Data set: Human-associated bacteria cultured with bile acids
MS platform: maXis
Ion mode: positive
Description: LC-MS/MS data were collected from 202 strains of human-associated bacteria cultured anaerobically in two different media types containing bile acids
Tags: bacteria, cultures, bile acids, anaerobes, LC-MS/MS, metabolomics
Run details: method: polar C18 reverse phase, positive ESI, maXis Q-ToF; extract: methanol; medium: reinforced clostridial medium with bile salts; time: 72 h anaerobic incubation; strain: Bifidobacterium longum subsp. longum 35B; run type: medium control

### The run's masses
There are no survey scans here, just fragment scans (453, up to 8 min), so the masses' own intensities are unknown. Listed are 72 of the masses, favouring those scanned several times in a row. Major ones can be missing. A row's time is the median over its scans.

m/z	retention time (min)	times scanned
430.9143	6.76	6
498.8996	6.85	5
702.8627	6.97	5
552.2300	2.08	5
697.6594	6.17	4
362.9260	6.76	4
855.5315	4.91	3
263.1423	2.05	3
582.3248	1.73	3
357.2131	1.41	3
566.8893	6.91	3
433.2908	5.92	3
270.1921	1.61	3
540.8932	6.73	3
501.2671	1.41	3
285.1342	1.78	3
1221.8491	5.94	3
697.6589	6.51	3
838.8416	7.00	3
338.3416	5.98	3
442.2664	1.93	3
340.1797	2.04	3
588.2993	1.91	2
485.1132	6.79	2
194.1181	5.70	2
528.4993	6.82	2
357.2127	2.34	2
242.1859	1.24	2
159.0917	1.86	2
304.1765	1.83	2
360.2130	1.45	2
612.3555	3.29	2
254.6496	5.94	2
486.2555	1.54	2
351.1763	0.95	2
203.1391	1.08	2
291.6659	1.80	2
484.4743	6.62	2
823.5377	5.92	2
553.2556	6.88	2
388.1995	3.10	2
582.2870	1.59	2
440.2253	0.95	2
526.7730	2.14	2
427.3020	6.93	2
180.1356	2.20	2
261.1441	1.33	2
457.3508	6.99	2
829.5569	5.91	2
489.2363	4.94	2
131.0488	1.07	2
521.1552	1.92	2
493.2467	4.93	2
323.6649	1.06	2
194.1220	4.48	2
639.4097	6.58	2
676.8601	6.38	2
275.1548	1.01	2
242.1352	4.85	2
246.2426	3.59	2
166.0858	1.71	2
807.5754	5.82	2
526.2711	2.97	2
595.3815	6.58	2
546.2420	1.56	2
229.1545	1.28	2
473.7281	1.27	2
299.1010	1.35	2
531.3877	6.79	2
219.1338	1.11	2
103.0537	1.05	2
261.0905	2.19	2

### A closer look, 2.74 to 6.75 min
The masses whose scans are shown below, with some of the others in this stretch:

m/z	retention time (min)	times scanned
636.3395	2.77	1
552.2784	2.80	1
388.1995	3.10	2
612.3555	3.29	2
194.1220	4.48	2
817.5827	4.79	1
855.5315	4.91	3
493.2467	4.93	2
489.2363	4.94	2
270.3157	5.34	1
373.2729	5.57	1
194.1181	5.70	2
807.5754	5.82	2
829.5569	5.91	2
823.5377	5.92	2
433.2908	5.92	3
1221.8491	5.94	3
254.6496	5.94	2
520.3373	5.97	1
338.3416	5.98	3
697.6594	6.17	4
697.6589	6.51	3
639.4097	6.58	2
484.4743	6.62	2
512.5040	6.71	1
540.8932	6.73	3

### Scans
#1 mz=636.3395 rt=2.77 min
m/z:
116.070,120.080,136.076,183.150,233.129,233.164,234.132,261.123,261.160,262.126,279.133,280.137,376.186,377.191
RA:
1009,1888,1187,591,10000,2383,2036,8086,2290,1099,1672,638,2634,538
Ion C34H46N5O7+, likely [M+H]+ of C34H45N5O7; structure open.
Ranked candidates for C34H45N5O7 [M+H]+:
  CCC(C)C(NC(=O)C(N)Cc1ccccc1)C(=O)N1CCCC1C(=O)NC(Cc1ccc(O)cc1)C(=O)N1CCCC1C(=O)O (in silico), p=0.07
  CC(C)CC(NC(=O)C(N)Cc1ccccc1)C(=O)N1CCCC1C(=O)NC(Cc1ccc(O)cc1)C(=O)N1CCCC1C(=O)O (in silico), p=0.05
  something else, p=0.88
Assigned peaks:
  m/z 116.070 C5H10NO2+
  m/z 120.080 C8H10N+
  m/z 136.076 C8H10NO+
  m/z 233.129 C13H17N2O2+
  m/z 233.164 C14H21N2O+
  m/z 261.123 C14H17N2O3+
  m/z 261.160 C15H21N2O2+
  m/z 376.186 C19H26N3O5+

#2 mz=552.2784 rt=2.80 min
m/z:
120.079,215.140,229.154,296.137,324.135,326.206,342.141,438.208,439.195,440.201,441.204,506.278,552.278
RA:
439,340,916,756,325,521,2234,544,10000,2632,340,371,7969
Ion C27H39N5NaO6+, likely [M+Na]+ of C27H39N5O6; structure open.
Ranked candidates for C27H39N5O6 [M+Na]+:
  CCC(C)C(NC(=O)C1CCCN1C(=O)C(Cc1ccccc1)NC(=O)C1CCCN1C(=O)CN)C(=O)O, p=0.48
  CC(C)CC(NC(=O)C1CCCN1C(=O)C(Cc1ccccc1)NC(=O)C1CCCN1C(=O)CN)C(=O)O, p=0.11
  something else, p=0.41
Assigned peaks:
  m/z 120.079 C6H11NNa+
  m/z 229.154 C11H21N2O3+
  m/z 296.137 C15H19N3NaO2+
  m/z 552.278 C27H39N5NaO6+ precursor

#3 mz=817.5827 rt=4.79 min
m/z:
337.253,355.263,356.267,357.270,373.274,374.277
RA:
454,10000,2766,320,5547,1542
The ion is C48H81O10+.
Assigned peaks:
  m/z 337.253 C24H33O+
  m/z 355.263 C24H35O2+
  m/z 373.274 C24H37O3+

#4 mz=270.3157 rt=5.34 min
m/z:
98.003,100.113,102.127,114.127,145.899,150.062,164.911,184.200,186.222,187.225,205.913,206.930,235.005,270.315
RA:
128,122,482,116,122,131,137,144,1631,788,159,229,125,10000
The ion is C18H40N+.
Assigned peaks:
  m/z 114.127 C7H16N+
  m/z 186.222 C12H28N+
  m/z 270.315 C18H40N+ precursor

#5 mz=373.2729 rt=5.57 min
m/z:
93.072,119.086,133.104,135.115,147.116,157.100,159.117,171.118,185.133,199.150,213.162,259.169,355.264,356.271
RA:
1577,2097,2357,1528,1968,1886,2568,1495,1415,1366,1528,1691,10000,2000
The ion is C24H37O3+.
Assigned peaks:
  m/z 119.086 C9H11+
  m/z 147.116 C11H15+
  m/z 157.100 C12H13+
  m/z 159.117 C12H15+
  m/z 171.118 C13H15+
  m/z 185.133 C14H17+
  m/z 259.169 C17H23O2+
  m/z 355.264 C24H35O2+
  m/z 356.271 C24H36O2+•

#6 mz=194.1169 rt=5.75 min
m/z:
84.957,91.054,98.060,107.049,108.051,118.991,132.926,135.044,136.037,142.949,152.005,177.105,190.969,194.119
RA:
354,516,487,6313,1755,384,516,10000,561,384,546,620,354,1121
The ion is C11H16NO2+.
Ranked candidates:
  (4-carboxyphenyl)methyl-trimethylazanium, C[N+](C)(C)Cc1ccc(C(=O)O)cc1 as [M]+, p=0.14
  2-phenyl-2-(trimethylazaniumyl)acetate, C[N+](C)(C)C(C(=O)[O-])c1ccccc1 as [M+H]+, p=0.03
  C[N+](C)(C)CC(=O)c1ccc(O)cc1 as [M]+ (in silico), p=0.03
  something else, p=0.80
Assigned peaks:
  m/z 91.054 C7H7+
  m/z 98.060 C5H8NO+
  m/z 107.049 C7H7O+
  m/z 135.044 C8H7O2+
  m/z 194.119 C11H16NO2+ precursor

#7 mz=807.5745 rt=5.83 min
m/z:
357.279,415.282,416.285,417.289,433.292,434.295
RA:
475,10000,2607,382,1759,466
The ion is C48H80NaO8+.
Assigned peaks:
  m/z 357.279 C24H37O2+

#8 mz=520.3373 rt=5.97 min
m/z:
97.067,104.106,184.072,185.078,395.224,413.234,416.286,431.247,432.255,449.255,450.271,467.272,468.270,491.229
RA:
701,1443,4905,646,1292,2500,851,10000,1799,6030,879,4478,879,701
lysophosphatidylcholine; LPC 18:2; C26H50NO7P; [M+H]+.
Assigned peaks:
  m/z 104.106 C5H14NO+
  m/z 184.072 C5H15NO4P+

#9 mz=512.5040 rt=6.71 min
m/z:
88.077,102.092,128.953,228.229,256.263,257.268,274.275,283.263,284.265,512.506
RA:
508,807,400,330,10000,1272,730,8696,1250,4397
The ion is C32H66NO3+.
Assigned peaks:
  m/z 88.077 C4H10NO+
  m/z 102.092 C5H12NO+
  m/z 256.263 C16H34NO+
  m/z 274.275 C16H36NO2+
  m/z 283.263 C18H35O2+
  m/z 512.506 C32H66NO3+ precursor

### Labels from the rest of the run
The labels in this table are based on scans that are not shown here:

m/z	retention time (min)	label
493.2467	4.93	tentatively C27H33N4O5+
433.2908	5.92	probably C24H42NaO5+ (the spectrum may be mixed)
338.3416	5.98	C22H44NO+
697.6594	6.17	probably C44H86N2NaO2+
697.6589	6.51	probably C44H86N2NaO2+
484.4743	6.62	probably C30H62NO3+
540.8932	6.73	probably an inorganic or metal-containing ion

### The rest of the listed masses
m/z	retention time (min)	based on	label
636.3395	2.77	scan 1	probably C34H45N5O7 [M+H]+
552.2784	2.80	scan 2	probably C27H39N5O6 [M+Na]+
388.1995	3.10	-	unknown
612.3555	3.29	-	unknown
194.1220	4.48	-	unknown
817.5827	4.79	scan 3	C48H81O10+
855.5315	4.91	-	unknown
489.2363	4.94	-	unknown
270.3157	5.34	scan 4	C18H40N+
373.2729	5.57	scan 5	C24H37O3+
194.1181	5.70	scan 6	C11H16NO2+
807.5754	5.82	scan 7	C48H80NaO8+
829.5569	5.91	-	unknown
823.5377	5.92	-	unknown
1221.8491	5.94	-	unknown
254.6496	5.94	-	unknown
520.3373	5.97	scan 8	LPC 18:2, C26H50NO7P [M+H]+
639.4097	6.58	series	probably an ethoxylated polymer, one of a series with steps of C2H4O
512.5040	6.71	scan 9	C32H66NO3+